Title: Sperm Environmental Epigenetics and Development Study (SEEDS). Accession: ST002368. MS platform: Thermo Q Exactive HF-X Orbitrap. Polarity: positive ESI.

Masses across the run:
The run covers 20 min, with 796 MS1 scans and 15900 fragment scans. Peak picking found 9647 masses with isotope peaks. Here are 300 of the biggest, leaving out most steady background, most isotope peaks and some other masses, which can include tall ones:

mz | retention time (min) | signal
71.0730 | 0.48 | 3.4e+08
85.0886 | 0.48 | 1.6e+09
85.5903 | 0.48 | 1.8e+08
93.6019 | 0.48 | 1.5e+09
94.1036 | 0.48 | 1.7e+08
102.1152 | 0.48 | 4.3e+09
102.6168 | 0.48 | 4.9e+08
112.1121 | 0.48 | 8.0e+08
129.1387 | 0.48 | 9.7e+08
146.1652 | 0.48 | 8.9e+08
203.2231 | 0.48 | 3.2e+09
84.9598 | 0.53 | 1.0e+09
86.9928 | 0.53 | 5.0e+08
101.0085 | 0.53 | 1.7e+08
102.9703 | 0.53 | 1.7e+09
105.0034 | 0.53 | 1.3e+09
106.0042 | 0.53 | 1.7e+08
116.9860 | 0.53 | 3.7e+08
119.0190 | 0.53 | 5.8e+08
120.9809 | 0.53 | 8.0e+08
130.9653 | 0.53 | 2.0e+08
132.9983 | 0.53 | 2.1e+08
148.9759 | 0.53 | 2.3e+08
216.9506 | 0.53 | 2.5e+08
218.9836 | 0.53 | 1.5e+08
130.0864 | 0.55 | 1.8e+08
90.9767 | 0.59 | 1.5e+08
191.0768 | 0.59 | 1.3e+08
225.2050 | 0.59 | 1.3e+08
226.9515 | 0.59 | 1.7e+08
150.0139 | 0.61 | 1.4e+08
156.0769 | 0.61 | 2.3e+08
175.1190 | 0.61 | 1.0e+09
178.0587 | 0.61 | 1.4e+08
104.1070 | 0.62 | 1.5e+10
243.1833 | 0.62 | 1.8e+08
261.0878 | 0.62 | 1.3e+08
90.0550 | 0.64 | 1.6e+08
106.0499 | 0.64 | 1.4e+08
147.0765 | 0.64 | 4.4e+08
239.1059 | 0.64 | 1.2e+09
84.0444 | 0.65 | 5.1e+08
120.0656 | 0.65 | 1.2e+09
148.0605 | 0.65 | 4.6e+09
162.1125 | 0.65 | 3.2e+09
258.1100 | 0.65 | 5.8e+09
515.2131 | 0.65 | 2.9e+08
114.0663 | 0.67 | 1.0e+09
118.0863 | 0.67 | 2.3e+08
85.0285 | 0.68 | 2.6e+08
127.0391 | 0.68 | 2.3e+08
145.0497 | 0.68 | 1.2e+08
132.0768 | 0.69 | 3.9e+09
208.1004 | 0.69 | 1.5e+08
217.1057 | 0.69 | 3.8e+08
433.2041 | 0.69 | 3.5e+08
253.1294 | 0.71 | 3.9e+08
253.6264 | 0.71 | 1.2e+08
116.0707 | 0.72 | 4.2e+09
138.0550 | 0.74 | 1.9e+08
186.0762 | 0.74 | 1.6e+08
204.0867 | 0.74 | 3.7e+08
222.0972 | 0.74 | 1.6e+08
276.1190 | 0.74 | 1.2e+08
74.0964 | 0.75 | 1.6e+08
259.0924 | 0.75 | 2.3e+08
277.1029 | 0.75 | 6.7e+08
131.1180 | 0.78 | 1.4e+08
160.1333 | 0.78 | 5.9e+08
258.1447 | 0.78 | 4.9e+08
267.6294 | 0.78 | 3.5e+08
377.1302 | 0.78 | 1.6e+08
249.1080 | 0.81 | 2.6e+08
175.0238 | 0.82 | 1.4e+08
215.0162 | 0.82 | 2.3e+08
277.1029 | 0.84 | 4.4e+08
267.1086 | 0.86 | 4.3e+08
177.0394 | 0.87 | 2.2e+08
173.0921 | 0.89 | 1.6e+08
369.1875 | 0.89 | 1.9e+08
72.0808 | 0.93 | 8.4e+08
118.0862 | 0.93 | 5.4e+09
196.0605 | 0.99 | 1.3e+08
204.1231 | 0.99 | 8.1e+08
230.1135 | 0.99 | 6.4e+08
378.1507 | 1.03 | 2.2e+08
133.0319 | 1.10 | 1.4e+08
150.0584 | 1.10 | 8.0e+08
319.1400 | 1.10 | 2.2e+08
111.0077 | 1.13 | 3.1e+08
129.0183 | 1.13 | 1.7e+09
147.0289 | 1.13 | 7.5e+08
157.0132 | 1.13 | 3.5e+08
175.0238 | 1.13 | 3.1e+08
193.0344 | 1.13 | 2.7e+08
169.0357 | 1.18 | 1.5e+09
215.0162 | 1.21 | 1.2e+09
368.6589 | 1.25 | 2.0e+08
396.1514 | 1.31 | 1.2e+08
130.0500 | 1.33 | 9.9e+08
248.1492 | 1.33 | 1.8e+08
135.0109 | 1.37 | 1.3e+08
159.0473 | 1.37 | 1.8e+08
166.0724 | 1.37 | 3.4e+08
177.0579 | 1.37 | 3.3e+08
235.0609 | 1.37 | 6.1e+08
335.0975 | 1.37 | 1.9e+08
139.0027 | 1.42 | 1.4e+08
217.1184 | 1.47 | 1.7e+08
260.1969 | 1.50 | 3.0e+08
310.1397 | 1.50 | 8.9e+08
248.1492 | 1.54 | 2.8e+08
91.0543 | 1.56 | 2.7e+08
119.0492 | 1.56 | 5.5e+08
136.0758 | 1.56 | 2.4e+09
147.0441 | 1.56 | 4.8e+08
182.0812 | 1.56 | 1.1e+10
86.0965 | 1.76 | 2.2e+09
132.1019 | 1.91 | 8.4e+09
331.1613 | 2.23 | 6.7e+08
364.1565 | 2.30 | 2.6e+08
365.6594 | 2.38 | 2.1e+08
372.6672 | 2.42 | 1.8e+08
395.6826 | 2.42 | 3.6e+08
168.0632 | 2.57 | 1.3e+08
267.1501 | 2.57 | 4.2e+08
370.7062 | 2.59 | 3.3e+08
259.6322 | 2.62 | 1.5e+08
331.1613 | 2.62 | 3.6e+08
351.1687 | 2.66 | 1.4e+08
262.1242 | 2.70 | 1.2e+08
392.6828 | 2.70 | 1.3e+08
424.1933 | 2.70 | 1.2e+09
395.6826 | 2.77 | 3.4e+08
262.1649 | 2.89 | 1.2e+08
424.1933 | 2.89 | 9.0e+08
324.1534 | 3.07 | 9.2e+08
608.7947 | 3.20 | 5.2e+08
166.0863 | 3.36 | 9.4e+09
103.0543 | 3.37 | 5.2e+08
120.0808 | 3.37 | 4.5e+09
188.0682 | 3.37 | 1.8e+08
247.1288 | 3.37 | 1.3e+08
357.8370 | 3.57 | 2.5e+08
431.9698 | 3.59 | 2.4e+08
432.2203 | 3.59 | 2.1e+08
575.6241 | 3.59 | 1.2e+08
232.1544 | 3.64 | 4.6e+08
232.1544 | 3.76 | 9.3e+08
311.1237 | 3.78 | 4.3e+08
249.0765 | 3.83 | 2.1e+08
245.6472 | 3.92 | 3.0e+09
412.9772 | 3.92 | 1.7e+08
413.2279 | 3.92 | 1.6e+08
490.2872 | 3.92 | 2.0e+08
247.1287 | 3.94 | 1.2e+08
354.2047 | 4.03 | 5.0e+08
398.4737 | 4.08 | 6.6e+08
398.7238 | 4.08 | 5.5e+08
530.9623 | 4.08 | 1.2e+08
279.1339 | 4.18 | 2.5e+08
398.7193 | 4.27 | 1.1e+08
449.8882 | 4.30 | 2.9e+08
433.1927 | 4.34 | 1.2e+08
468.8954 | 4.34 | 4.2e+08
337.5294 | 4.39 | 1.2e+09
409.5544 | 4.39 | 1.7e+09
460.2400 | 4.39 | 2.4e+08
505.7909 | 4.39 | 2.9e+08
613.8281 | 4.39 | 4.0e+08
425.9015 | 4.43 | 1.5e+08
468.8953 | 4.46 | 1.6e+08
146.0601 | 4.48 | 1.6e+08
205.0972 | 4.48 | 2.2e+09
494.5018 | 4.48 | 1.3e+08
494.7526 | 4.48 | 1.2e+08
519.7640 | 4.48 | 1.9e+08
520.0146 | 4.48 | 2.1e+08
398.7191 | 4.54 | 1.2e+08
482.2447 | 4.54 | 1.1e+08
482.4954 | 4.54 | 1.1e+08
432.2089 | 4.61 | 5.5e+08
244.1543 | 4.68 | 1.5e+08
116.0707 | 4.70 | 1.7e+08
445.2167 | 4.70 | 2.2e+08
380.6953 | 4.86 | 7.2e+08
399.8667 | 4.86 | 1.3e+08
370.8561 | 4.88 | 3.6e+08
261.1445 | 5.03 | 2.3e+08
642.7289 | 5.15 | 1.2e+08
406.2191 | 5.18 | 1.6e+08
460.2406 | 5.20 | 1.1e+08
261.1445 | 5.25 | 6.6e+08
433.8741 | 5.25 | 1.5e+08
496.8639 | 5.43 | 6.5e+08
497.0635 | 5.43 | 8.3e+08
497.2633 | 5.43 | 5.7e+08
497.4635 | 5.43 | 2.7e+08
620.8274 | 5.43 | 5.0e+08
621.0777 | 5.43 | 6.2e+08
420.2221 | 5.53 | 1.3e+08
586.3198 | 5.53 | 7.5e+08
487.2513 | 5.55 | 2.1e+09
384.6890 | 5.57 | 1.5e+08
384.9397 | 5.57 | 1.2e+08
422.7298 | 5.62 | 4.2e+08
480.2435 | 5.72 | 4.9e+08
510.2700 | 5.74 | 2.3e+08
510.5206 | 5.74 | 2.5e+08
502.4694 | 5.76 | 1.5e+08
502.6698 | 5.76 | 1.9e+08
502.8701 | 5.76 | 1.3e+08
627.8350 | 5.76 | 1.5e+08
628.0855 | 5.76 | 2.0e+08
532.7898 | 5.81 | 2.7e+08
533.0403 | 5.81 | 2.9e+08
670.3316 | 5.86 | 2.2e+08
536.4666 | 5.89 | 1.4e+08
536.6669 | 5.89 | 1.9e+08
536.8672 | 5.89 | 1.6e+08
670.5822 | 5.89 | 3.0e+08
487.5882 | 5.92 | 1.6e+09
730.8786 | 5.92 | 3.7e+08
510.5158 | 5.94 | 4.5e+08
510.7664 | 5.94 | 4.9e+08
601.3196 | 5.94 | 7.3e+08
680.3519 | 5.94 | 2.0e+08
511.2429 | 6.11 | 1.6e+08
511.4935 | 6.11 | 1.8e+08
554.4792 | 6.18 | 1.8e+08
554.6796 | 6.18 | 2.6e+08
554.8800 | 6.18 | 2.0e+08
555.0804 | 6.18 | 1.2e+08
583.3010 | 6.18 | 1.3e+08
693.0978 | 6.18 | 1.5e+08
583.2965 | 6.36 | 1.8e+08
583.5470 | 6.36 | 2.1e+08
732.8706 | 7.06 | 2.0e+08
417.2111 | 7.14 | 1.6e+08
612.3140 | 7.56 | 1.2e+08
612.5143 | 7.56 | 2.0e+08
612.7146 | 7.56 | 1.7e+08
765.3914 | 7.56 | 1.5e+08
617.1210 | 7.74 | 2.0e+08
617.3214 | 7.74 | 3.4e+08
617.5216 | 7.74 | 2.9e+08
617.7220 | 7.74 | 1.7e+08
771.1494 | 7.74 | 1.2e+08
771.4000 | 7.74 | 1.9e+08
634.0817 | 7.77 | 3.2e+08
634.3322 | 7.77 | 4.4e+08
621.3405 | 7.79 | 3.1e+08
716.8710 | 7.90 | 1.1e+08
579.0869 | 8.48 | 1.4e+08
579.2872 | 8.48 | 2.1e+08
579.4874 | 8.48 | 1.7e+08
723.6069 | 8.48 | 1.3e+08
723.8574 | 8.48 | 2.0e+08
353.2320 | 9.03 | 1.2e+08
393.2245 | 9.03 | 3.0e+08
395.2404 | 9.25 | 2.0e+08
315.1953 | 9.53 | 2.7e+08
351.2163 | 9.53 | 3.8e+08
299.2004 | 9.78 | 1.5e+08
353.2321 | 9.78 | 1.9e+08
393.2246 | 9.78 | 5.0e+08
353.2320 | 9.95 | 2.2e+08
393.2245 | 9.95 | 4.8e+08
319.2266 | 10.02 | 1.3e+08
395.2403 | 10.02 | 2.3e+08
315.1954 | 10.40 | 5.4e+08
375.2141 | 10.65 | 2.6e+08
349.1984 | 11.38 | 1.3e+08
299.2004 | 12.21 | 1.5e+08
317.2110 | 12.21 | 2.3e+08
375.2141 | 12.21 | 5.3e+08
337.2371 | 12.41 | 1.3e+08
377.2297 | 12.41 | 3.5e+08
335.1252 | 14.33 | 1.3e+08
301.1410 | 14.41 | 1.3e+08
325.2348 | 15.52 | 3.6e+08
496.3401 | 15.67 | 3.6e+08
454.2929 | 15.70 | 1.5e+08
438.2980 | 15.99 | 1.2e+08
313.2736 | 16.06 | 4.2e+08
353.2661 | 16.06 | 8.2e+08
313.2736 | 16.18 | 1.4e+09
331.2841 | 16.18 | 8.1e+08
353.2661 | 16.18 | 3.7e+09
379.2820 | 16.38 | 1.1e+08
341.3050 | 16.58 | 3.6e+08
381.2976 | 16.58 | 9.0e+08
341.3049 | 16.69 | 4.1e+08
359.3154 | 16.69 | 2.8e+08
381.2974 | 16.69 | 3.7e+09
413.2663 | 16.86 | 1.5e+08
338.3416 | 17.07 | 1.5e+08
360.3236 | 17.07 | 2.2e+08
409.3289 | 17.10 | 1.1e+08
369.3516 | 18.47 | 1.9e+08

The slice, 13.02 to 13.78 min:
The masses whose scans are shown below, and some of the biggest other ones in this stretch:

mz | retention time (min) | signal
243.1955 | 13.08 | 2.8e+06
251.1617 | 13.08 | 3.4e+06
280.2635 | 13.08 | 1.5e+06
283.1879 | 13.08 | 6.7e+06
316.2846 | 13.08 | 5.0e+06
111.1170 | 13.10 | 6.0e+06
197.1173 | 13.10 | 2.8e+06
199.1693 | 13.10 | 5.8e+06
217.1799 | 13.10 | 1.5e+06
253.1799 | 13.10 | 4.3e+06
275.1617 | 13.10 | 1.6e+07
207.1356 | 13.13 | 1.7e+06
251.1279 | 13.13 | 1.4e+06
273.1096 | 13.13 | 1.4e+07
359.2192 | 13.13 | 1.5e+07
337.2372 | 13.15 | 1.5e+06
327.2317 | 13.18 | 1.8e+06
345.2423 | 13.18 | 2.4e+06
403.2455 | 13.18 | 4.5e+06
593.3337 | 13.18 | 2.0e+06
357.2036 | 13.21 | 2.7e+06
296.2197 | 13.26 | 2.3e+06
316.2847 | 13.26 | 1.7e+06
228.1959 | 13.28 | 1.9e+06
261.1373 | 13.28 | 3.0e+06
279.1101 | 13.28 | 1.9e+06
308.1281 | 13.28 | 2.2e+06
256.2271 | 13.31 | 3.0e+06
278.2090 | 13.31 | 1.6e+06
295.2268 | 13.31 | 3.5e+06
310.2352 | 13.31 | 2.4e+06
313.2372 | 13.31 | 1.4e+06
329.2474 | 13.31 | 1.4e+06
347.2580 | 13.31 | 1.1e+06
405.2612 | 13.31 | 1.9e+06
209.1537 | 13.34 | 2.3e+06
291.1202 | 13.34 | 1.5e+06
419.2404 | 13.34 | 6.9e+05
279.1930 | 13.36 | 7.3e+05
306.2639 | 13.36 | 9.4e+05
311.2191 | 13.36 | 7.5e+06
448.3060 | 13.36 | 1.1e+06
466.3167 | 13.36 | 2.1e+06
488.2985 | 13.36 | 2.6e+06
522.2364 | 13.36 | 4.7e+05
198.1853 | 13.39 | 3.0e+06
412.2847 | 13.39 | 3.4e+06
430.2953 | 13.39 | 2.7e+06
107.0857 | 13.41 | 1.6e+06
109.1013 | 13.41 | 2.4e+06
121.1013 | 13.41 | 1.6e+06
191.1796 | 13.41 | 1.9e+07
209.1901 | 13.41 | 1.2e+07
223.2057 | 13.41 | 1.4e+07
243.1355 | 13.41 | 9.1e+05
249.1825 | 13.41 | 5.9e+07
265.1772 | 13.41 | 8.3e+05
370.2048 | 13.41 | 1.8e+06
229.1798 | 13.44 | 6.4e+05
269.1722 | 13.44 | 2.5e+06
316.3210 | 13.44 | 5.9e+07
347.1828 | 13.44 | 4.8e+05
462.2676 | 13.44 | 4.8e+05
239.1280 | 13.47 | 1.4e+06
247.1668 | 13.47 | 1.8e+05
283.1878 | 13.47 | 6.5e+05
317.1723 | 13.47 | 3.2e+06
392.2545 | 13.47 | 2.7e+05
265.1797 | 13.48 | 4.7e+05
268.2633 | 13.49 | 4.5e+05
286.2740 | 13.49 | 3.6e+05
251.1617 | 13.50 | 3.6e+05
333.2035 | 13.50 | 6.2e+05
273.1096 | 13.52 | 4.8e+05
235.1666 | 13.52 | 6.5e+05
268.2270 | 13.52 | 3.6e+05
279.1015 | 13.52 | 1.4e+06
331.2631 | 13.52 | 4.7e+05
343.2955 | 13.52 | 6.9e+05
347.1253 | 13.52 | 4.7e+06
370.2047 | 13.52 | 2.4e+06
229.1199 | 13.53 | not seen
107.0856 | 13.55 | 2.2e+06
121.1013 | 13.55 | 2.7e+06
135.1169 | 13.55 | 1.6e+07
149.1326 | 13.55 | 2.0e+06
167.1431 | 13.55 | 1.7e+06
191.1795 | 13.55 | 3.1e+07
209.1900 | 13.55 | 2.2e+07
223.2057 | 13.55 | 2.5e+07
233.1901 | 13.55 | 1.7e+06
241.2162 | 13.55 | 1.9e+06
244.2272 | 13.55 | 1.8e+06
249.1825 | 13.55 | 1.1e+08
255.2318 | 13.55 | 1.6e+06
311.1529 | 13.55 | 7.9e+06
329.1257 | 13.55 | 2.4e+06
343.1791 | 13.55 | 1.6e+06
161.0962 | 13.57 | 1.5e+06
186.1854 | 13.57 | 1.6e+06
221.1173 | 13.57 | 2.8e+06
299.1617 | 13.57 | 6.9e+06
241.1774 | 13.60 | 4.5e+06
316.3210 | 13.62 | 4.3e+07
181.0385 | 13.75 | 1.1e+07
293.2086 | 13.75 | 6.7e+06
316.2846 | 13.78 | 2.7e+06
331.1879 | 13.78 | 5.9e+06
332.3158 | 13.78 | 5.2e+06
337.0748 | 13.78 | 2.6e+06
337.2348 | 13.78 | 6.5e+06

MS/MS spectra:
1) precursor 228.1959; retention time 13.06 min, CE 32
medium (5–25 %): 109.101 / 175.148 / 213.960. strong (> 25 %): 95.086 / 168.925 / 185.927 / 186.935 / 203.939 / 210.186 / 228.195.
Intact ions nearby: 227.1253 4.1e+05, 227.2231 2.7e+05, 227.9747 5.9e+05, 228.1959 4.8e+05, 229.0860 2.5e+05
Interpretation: Ion formula C13H26NO2+; adduct and structure open. Another ion of the same compound would help confirm this. Much of the strong signal is not assigned to this ion. The spectrum may be mixed.

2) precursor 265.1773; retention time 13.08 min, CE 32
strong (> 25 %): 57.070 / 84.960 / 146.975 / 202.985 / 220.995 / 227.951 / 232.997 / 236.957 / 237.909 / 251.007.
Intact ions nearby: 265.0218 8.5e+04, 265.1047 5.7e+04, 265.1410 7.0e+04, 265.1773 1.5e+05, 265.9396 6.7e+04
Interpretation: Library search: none. No confident formula. Low-mass fragments fit 57.070 C4H9+. The spectrum may be mixed.

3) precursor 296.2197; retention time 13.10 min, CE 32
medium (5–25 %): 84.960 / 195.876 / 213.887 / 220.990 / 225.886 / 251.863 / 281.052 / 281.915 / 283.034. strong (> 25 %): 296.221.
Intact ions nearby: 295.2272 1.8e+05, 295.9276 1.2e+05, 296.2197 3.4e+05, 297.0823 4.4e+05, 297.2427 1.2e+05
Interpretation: Likely inorganic or metal-containing ion. (p = 0.80)

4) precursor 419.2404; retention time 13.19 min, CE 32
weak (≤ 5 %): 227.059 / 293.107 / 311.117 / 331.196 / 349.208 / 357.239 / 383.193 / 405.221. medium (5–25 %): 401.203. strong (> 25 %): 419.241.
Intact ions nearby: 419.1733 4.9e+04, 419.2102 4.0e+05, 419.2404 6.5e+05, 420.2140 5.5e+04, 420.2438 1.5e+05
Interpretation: Ion formula C22H36NaO6+; adduct and structure open. This scan alone may not settle the call.

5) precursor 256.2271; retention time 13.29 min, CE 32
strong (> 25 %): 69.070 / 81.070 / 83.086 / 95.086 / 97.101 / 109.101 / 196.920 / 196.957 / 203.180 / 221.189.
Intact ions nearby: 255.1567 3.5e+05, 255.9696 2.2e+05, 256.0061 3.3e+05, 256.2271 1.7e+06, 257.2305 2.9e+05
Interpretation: Ion formula C15H30NO2+; adduct and structure open. (p = 0.99).
Peak assignments:
m/z 69.070 C5H9+
m/z 81.070 C6H9+
m/z 83.086 C6H11+
m/z 95.086 C7H11+
m/z 97.101 C7H13+
m/z 109.101 C8H13+
m/z 203.180 C15H23+
m/z 221.189 C15H25O+

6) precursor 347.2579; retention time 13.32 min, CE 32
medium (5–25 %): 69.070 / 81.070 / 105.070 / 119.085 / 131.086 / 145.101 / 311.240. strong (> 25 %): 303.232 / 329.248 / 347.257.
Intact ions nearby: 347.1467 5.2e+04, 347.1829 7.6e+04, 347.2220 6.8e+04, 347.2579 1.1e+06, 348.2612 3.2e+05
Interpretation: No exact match. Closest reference: pregnenolone, CC(=O)C1CCC2C3CC=C4CC(O)CCC4(C)C3CCC12C ([M+H]+ 317.2475), shifted by +30.0106 (+CH2O). (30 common, 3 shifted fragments) Ion C22H35O3+, neutral C22H34O3. The scaffold is a hypothesis.
Peak assignments:
m/z 81.070 C6H9+
m/z 105.070 C8H9+
m/z 119.085 C9H11+
m/z 131.086 C10H11+
m/z 145.101 C11H13+
m/z 329.248 C22H33O2+
m/z 347.257 precursor

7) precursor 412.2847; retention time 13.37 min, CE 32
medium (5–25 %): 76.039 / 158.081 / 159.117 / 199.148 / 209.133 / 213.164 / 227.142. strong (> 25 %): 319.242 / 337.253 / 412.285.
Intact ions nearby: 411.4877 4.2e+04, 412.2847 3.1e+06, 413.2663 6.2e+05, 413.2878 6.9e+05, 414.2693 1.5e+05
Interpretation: Ion formula C26H38NO3+; adduct and structure open. Possibly formed in the source. (p = 0.99).
Peak assignments:
m/z 76.039 C2H6NO2+
m/z 158.081 C7H12NO3+
m/z 159.117 C12H15+
m/z 199.148 C15H19+
m/z 209.133 C16H17+
m/z 213.164 C16H21+
m/z 319.242 C24H31+
m/z 337.253 C24H33O+
m/z 412.285 precursor

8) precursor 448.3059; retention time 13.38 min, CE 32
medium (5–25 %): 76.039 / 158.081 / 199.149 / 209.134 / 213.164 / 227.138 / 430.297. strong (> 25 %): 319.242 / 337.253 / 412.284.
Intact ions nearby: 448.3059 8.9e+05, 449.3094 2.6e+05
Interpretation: [M+H-H2O]+, C26H43NO6, CC(CCC(=O)NCC(=O)O)C1CCC2C3C(O)CC4CC(O)CCC4(C)C3CC(O)C12C, glycocholic acid [level 2].
Peak assignments:
m/z 76.039 C2H6NO2+
m/z 158.081 C7H12NO3+ (*C(C)CCC(=O)NCC(=O)O)
m/z 199.149 C15H19+
m/z 209.134 C16H17+
m/z 213.164 C16H21+
m/z 319.242 C24H31+
m/z 337.253 C24H33O+
m/z 412.284 C26H38NO3+

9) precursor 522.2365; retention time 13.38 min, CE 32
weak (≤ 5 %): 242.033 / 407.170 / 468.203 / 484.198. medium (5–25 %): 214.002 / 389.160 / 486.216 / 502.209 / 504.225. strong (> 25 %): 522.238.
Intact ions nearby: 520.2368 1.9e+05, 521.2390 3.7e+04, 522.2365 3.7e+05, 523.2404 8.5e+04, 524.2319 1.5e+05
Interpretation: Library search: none. No confident formula. Precursor loses H2O to 504.225, 2 H2O to 486.216.

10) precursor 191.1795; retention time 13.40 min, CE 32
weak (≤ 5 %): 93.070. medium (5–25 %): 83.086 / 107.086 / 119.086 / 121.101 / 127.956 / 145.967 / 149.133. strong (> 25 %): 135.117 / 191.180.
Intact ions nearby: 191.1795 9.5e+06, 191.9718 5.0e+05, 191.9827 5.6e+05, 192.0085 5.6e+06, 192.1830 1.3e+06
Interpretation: Ion formula C14H23+; adduct and structure open. (p = 1.00).
Peak assignments:
m/z 83.086 C6H11+
m/z 93.070 C7H9+
m/z 107.086 C8H11+
m/z 119.086 C9H11+
m/z 121.101 C9H13+
m/z 135.117 C10H15+
m/z 149.133 C11H17+
m/z 191.180 precursor

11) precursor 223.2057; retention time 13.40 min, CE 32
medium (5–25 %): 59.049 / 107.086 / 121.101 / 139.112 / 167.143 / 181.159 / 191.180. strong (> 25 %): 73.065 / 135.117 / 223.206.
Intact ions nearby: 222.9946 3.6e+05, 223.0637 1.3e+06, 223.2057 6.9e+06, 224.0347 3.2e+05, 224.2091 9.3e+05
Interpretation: Ion formula C15H27O+; adduct and structure open. (p = 1.00).
Peak assignments:
m/z 59.049 C3H7O+
m/z 73.065 C4H9O+
m/z 107.086 C8H11+
m/z 121.101 C9H13+
m/z 135.117 C10H15+
m/z 139.112 C9H15O+
m/z 167.143 C11H19O+
m/z 181.159 C12H21O+
m/z 191.180 C14H23+
m/z 223.206 precursor

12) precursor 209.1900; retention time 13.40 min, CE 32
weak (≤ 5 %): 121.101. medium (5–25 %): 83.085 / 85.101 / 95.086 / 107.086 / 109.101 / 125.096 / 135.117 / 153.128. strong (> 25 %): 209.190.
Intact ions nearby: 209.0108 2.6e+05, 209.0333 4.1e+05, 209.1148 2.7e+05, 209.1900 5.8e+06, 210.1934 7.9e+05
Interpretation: Ion formula C14H25O+; adduct and structure open. (p = 1.00).
Peak assignments:
m/z 83.085 C6H11+
m/z 85.101 C6H13+
m/z 95.086 C7H11+
m/z 107.086 C8H11+
m/z 109.101 C8H13+
m/z 121.101 C9H13+
m/z 125.096 C8H13O+
m/z 135.117 C10H15+
m/z 153.128 C10H17O+
m/z 209.190 precursor

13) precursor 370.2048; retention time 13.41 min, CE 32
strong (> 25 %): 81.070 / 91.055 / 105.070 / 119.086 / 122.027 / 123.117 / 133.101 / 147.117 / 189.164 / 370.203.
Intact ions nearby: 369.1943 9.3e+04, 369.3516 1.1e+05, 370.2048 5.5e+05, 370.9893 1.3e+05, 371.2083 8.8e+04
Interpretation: Ion C19H32NO4S+, likely [M+H]+ of C19H31NO4S; structure open. (p = 0.92).
Peak assignments:
m/z 81.070 C6H9+
m/z 91.055 C7H7+
m/z 105.070 C8H9+
m/z 119.086 C9H11+
m/z 122.027 C3H8NO2S+
m/z 123.117 C9H15+
m/z 133.101 C10H13+
m/z 147.117 C11H15+
m/z 189.164 C14H21+
m/z 370.203 precursor
Possible structures for C19H31NO4S [M+H]+ (probability):
CCCCCCCC=CC=CC=CC(CC(=O)O)SCC(N)C(=O)O (in silico): 0.14
something else: 0.86

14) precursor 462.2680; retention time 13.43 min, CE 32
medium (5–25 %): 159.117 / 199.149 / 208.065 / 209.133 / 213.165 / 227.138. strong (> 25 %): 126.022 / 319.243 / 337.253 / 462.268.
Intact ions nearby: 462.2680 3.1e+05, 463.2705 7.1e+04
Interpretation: Tentative composition C26H40NO4S+. (p = 0.64).
Peak assignments:
m/z 126.022 C2H8NO3S+
m/z 159.117 C12H15+
m/z 199.149 C15H19+
m/z 208.065 C7H14NO4S+
m/z 209.133 C16H17+
m/z 213.165 C16H21+
m/z 319.243 C24H31+
m/z 337.253 C24H33O+
m/z 462.268 precursor

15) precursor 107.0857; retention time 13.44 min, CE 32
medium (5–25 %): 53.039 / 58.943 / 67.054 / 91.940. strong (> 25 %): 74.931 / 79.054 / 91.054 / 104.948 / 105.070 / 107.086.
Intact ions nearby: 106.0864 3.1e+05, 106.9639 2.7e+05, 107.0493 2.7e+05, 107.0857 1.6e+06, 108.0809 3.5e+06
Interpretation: Comes out with scan 10, whose fragments include this mass, so it may be a piece broken off in the ion source. From this scan alone: Ion formula C8H11+; adduct and structure open.

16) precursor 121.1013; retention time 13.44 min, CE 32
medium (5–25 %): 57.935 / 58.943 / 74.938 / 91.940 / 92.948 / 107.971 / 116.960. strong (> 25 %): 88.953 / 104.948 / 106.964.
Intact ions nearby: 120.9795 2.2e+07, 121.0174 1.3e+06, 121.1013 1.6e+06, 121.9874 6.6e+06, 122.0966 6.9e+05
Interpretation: Elutes with scan 10, which has this ion among its fragments, so it may be a piece broken off in the ion source. Without that clue: Ion formula C9H13+; adduct and structure open. Possibly formed in the source. Much of the strong signal is not assigned to this ion. The spectrum may be mixed.

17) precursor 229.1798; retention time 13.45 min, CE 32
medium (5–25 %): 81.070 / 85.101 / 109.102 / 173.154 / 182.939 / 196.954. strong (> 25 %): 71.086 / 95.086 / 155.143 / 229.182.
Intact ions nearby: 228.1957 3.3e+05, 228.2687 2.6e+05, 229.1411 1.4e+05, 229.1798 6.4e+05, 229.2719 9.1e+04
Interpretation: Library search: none. No confident formula. Low-mass fragments fit 173.154 C10H21O2+, 155.143 C10H19O+, 95.086 C7H11+, 85.101 C6H13+, 81.070 C6H9+, 71.086 C5H11+. The spectrum may be mixed.

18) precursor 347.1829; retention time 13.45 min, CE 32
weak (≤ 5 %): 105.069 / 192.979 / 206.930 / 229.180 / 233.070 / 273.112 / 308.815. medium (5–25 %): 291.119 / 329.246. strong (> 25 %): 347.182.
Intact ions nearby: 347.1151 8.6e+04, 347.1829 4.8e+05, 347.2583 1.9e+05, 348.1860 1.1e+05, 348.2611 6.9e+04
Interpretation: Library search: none. No confident formula. Precursor loses C4H8 to 291.119.

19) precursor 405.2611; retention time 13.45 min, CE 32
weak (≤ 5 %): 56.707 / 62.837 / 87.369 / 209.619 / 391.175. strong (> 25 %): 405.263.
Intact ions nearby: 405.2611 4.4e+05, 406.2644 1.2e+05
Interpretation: Tentative composition C22H38NaO5+. This scan alone may not settle the call.

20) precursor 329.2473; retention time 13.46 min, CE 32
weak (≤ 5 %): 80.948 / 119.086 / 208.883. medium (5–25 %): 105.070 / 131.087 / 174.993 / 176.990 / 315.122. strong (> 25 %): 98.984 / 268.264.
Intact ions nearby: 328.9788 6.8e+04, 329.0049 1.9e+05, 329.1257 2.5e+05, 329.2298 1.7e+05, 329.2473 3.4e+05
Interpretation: Comes out with scan 6, which has this ion among its fragments, so it may be a piece broken off in the ion source. Without that clue: Ion formula C22H33O2+; adduct and structure open. This scan alone may not settle the call. The spectrum may be mixed.

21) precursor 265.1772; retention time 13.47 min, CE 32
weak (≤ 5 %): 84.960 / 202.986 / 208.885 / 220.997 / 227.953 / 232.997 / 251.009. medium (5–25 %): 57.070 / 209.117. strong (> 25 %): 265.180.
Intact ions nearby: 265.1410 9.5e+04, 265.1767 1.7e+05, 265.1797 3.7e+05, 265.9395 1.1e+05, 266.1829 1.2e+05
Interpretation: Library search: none. No confident formula. Low-mass fragments fit 57.070 C4H9+. The spectrum may be mixed.

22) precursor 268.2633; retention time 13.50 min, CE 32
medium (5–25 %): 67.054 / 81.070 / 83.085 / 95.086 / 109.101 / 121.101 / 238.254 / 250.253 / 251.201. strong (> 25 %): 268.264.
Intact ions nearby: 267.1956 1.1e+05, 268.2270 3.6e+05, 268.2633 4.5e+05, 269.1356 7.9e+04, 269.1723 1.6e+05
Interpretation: Ion formula C17H34NO+; adduct and structure open. (p = 1.00).
Peak assignments:
m/z 67.054 C5H7+
m/z 81.070 C6H9+
m/z 83.085 C6H11+
m/z 95.086 C7H11+
m/z 109.101 C8H13+
m/z 121.101 C9H13+
m/z 238.254 C16H32N+
m/z 250.253 C17H32N+
m/z 268.264 precursor

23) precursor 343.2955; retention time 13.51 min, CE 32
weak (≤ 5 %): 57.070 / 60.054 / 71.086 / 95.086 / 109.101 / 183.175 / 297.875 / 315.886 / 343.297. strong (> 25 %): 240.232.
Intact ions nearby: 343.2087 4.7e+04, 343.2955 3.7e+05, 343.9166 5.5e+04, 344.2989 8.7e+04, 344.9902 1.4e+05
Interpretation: Lauramidopropyl betaine, C19H39N2O3, [M]+, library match (level 2). SMILES CCCCCCCCCCCC(=O)NCCC[N+](C)(C)CC(=O)O Chain isomers are possible.
Peak assignments:
m/z 57.070 C4H9+
m/z 71.086 C5H11+
m/z 95.086 C7H11+
m/z 109.101 C8H13+
m/z 240.232 C15H30NO+
m/z 343.297 precursor

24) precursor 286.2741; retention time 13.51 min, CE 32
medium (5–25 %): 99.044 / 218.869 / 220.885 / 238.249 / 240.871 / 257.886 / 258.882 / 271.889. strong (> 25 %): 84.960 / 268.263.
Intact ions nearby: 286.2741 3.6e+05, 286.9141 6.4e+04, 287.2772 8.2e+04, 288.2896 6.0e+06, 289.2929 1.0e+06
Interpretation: Ion formula C17H36NO2+; adduct and structure open. Another ion of the same compound would help confirm this.

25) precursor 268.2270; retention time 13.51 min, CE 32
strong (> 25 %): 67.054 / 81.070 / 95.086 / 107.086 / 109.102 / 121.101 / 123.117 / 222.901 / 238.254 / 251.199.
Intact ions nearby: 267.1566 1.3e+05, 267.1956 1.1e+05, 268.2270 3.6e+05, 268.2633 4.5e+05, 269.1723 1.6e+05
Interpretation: Ion formula C16H30NO2+; adduct and structure open. (p = 0.99).
Peak assignments:
m/z 67.054 C5H7+
m/z 81.070 C6H9+
m/z 95.086 C7H11+
m/z 107.086 C8H11+
m/z 109.102 C8H13+
m/z 121.101 C9H13+
m/z 123.117 C9H15+

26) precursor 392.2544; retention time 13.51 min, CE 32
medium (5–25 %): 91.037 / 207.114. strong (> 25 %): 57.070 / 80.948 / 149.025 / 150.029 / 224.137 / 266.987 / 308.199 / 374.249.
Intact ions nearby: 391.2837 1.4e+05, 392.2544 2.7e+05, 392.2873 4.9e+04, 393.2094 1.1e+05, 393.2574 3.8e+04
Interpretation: Tentative composition C21H34N3O4+. This scan alone may not settle the call.

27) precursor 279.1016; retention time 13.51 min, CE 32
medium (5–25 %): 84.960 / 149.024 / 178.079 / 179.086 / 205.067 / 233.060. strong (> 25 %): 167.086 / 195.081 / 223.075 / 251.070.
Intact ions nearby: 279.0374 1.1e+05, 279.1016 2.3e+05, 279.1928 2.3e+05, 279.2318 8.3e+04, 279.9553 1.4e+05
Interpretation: Ion C18H15O3+, likely [M+H]+ of C18H14O3; structure open. (p = 0.93).
Peak assignments:
m/z 149.024 C8H5O3+
m/z 167.086 C13H11+
m/z 179.086 C14H11+
m/z 195.081 C14H11O+
m/z 223.075 C15H11O2+
m/z 233.060 C16H9O2+
m/z 251.070 C16H11O3+
Possible structures for C18H14O3 [M+H]+ (probability):
2-ethoxy-3-phenylnaphthalene-1,4-dione, CCOC1=C(c2ccccc2)C(=O)c2ccccc2C1=O: 0.34
2-ethoxy-6-phenylnaphthalene-1,4-dione, CCOC1=CC(=O)c2cc(-c3ccccc3)ccc2C1=O: 0.12
2-(4-ethoxyphenyl)naphthalene-1,4-dione, CCOc1ccc(C2=CC(=O)c3ccccc3C2=O)cc1: 0.05
2-ethoxy-5-phenylnaphthalene-1,4-dione, CCOC1=CC(=O)c2c(cccc2-c2ccccc2)C1=O: 0.03
something else: 0.46

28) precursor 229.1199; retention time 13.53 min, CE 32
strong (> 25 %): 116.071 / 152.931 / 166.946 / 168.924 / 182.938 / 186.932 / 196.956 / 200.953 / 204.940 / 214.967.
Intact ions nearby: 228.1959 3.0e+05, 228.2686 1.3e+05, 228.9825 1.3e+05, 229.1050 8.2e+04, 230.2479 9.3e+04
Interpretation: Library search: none. No confident formula. Low-mass fragments fit 116.071 C5H10NO2+.

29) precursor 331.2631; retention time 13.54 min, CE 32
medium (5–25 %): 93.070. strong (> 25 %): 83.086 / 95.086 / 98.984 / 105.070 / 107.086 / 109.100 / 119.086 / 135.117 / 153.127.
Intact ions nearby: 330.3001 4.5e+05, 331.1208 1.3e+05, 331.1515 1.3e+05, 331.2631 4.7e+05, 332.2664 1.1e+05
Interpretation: Ion formula C22H35O2+; adduct and structure open. (p = 0.99).
Peak assignments:
m/z 83.086 C6H11+
m/z 93.070 C7H9+
m/z 95.086 C7H11+
m/z 105.070 C8H9+
m/z 107.086 C8H11+
m/z 109.100 C8H13+
m/z 119.086 C9H11+
m/z 135.117 C10H15+
m/z 153.127 C10H17O+
Possible structures for C22H34O2 [M+H]+ (probability):
10-[5]-ladderane-decanoic acid, O=C(O)CCCCCCCCCC1CC2C1C1C3C4CCC4C3C21: 0.06
something else: 0.94

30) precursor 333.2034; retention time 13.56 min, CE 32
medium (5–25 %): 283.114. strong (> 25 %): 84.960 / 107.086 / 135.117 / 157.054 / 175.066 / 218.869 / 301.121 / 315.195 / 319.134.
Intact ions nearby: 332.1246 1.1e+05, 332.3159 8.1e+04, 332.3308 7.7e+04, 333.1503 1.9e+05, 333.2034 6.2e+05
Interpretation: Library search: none. No confident formula. Low-mass fragments fit 135.117 C10H15+, 107.086 C8H11+.

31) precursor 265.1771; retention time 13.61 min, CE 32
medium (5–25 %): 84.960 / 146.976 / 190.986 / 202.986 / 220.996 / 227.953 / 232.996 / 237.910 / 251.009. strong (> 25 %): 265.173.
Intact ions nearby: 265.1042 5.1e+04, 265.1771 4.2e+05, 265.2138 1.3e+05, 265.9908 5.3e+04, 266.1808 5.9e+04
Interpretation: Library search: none. No confident formula.

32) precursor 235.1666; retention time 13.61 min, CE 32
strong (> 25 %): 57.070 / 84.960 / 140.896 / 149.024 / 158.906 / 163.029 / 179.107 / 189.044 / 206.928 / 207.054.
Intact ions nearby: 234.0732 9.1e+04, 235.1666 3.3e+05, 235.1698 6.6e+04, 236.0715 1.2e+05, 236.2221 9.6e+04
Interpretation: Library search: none. No confident formula. Low-mass fragments fit 57.070 C4H9+. The spectrum may be mixed.

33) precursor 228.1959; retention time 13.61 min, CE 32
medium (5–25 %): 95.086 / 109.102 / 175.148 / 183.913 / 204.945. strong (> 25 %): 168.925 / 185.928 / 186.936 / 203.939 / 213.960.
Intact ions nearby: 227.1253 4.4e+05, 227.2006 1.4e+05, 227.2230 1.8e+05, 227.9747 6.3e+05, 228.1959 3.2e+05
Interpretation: Tentative composition C13H26NO2+. Much of the strong signal is not assigned to this ion. The spectrum may be mixed.

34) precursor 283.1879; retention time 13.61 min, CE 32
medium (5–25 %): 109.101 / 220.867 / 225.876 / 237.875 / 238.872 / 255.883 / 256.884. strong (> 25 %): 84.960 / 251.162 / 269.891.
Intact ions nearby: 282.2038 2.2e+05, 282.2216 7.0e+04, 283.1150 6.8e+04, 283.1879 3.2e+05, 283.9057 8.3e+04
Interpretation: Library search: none. No confident formula. Precursor loses CH4O to 251.162. The spectrum may be mixed.

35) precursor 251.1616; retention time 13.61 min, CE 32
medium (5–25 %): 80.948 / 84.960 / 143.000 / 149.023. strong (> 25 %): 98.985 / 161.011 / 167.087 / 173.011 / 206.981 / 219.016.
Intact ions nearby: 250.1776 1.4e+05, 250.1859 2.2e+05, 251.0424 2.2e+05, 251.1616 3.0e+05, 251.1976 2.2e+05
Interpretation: Tentative composition C13H24NaO3+. Another ion of the same compound would help confirm this. Much of the strong signal is not assigned to this ion. The spectrum may be mixed.

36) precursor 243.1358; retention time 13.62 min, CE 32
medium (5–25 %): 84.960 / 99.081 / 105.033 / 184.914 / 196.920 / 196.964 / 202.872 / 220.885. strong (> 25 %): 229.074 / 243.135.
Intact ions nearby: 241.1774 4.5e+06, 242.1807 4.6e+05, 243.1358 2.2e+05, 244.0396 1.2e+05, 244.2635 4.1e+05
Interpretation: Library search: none. No confident formula. Low-mass fragments fit 99.081 C6H11O+. The spectrum may be mixed.

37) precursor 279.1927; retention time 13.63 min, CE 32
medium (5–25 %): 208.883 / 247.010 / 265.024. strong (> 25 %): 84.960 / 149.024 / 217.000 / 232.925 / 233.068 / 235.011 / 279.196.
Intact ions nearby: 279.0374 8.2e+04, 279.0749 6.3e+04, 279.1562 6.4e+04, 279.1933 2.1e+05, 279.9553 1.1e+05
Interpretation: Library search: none. No confident formula. The spectrum may be mixed.

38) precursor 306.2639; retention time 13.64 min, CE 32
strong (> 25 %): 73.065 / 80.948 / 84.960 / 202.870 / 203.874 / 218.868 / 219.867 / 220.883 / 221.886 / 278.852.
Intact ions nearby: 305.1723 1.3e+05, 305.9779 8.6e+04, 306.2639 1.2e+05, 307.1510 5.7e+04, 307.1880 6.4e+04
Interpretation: Tentative composition C16H36NO4+. Another ion of the same compound would help confirm this. Much of the strong signal is not assigned to this ion. The spectrum may be mixed.

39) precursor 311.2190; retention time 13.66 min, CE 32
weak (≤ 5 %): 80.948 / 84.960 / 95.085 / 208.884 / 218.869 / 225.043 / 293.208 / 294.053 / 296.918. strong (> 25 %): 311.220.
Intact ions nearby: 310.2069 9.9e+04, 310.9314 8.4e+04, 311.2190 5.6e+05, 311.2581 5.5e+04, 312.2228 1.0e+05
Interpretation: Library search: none. No confident formula. Precursor loses H2O to 293.208. Low-mass fragments fit 95.085 C7H11+.

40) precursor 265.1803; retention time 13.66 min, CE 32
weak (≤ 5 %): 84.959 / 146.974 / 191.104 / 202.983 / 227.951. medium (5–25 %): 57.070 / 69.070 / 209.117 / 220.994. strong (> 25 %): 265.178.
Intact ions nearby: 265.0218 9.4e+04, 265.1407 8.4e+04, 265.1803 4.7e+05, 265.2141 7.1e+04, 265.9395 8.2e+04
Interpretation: Tentative composition C16H25O3+. This spectrum alone may not be enough to confirm it.

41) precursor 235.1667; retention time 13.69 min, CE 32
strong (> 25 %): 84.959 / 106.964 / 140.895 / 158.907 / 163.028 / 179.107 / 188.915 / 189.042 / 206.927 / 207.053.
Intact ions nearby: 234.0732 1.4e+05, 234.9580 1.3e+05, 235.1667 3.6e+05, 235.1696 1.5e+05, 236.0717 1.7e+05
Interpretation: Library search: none. No confident formula. The spectrum may be mixed.

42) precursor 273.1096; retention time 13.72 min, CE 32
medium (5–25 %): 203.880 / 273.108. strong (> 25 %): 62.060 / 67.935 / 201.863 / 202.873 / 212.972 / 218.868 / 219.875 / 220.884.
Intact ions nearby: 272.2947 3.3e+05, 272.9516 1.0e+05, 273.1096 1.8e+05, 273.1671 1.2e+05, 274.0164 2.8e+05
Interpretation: Likely inorganic or metal-containing ion. (p = 0.80) The spectrum may be mixed.

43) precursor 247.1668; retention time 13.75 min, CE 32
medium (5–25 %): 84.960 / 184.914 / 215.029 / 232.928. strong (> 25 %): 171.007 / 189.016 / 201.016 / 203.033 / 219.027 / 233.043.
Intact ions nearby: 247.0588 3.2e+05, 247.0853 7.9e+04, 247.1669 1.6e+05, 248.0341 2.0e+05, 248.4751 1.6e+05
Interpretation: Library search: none. No confident formula. The spectrum may be mixed.

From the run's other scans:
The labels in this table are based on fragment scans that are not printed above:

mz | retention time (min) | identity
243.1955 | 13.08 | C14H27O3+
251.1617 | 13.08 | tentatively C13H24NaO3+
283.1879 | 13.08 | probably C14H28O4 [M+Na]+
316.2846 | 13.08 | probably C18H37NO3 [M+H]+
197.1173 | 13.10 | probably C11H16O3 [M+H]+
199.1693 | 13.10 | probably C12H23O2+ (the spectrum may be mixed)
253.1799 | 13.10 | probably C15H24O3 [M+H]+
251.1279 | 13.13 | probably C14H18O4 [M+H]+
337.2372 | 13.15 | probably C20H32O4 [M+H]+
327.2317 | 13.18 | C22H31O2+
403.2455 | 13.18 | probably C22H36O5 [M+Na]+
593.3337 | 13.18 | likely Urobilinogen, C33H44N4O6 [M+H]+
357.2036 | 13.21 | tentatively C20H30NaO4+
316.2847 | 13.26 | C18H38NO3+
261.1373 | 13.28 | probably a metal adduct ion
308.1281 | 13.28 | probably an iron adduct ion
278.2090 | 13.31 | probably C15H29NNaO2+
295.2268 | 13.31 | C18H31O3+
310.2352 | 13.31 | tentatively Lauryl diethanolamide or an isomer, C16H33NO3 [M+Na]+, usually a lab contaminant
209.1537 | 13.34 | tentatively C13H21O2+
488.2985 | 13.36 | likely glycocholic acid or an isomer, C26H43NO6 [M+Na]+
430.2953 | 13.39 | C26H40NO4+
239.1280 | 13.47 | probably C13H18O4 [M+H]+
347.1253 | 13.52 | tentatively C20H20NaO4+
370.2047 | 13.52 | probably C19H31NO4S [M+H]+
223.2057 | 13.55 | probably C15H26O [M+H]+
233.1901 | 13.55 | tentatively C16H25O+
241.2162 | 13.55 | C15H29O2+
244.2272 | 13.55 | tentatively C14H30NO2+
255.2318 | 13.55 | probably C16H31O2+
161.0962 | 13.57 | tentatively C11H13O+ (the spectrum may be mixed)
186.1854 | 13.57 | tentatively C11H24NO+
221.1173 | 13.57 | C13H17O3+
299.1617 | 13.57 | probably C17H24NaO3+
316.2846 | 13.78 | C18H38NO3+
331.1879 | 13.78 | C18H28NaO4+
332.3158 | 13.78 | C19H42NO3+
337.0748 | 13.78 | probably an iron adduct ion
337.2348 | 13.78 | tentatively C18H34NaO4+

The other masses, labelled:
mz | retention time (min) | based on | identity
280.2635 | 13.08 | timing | probably [M+H-2H2O]+ of the molecule that gives 316.2846 (C18H37NO3)
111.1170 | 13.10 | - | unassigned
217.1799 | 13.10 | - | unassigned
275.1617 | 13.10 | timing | probably [M+Na]+ of the molecule that gives 253.1799 (C15H24O3)
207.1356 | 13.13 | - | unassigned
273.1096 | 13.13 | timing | probably [M+Na]+ of the molecule that gives 251.1279 (C14H18O4)
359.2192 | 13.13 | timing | probably [M+Na]+ of the molecule that gives 337.2372 (C20H32O4)
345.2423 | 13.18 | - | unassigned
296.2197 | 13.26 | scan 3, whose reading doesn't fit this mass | unassigned
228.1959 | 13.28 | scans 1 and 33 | probably C13H26NO2+ (the spectrum may be mixed)
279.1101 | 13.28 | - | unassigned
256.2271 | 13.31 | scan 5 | C15H30NO2+
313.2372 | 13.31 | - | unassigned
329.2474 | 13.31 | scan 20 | probably C22H33O2+ (the spectrum may be mixed)
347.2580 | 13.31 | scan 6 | probably C22H34O3 [M+H]+
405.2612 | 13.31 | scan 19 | tentatively C22H38NaO5+
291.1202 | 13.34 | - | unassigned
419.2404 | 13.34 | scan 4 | probably C22H36NaO6+
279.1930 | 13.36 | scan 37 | unassigned
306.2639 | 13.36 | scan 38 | tentatively C16H36NO4+ (the spectrum may be mixed)
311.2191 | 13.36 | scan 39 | unassigned
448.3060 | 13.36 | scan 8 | putatively glycocholic acid, C26H43NO6 [M+H-H2O]+
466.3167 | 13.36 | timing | probably [M+H]+ of the molecule that gives 488.2985 (likely glycocholic acid or an isomer)
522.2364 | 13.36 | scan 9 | unassigned
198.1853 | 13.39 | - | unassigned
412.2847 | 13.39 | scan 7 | C26H38NO3+
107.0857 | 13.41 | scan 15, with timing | C8H11+, probably an in-source fragment of the molecule that gives 209.1901 (C14H25O+)
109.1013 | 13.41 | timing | probably an in-source fragment of the molecule that gives 209.1901 (C14H25O+)
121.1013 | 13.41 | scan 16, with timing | C9H13+, probably an in-source fragment of the molecule that gives 209.1901 (C14H25O+)
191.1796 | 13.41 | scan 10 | C14H23+
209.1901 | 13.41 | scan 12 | C14H25O+
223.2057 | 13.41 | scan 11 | C15H27O+
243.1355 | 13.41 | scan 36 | unassigned
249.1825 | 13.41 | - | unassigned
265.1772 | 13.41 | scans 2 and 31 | unassigned
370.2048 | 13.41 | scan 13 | probably C19H31NO4S [M+H]+
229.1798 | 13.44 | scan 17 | unassigned
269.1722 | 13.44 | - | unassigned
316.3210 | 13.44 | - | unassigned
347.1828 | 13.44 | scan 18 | unassigned
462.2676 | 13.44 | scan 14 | tentatively C26H40NO4S+
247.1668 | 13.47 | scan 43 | unassigned
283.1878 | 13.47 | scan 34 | unassigned
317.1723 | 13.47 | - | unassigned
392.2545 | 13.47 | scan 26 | tentatively C21H34N3O4+
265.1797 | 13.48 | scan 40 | tentatively C16H25O3+
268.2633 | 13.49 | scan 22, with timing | C17H34NO+, probably an in-source fragment of the molecule that gives 286.2740 (C17H36NO2+)
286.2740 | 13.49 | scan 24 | probably C17H36NO2+
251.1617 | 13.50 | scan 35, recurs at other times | tentatively C13H24NaO3+ (the spectrum may be mixed) (perhaps background, or a peak's tail)
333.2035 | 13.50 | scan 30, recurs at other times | unassigned (perhaps background, or a peak's tail)
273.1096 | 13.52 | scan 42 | probably an inorganic or metal-containing ion
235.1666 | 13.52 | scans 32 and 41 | unassigned
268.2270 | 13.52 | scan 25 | C16H30NO2+
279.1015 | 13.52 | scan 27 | probably C18H14O3 [M+H]+
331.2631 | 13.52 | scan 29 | C22H35O2+
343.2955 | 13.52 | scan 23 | putatively Lauramidopropyl betaine or an isomer, C19H39N2O3 [M]+, usually a lab contaminant
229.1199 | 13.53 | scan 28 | unassigned
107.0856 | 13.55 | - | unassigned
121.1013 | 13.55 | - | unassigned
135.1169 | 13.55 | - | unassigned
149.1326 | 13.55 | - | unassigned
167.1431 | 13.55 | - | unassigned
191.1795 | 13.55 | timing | probably [M+H-2H2O]+ of the molecule that gives 244.2272 (tentatively C14H26O2)
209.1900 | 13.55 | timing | probably [M+H-H2O]+ of the molecule that gives 244.2272 (tentatively C14H26O2)
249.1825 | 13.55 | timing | probably [M+Na]+ of the molecule that gives 244.2272 (tentatively C14H26O2)
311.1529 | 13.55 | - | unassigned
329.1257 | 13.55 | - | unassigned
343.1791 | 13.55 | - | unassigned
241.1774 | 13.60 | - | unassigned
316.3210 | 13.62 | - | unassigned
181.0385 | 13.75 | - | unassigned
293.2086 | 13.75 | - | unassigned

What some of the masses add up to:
- At 13.08 min, 2 masses probably come from one molecule, C18H37NO3: 316.2846 [M+H]+ and 280.2635 [M+H-2H2O]+.
- At 13.10 min, 2 masses probably come from one molecule, C15H24O3: 253.1799 [M+H]+ and 275.1617 [M+Na]+.
- At 13.13 min, 2 masses probably come from one molecule, C14H18O4: 251.1279 [M+H]+ and 273.1096 [M+Na]+.
- At 13.15 min, 2 masses probably come from one molecule, C20H32O4: 337.2372 [M+H]+ and 359.2192 [M+Na]+.
- At 13.36 min, 2 masses probably come from one molecule, likely glycocholic acid or an isomer (C26H43NO6): 488.2985 [M+Na]+ and 466.3167 [M+H]+.
- At 13.55 min, 4 masses probably come from one molecule, C14H26O2: 244.2272 [M+NH4]+, 249.1825 [M+Na]+, 209.1900 [M+H-H2O]+ and 191.1795 [M+H-2H2O]+.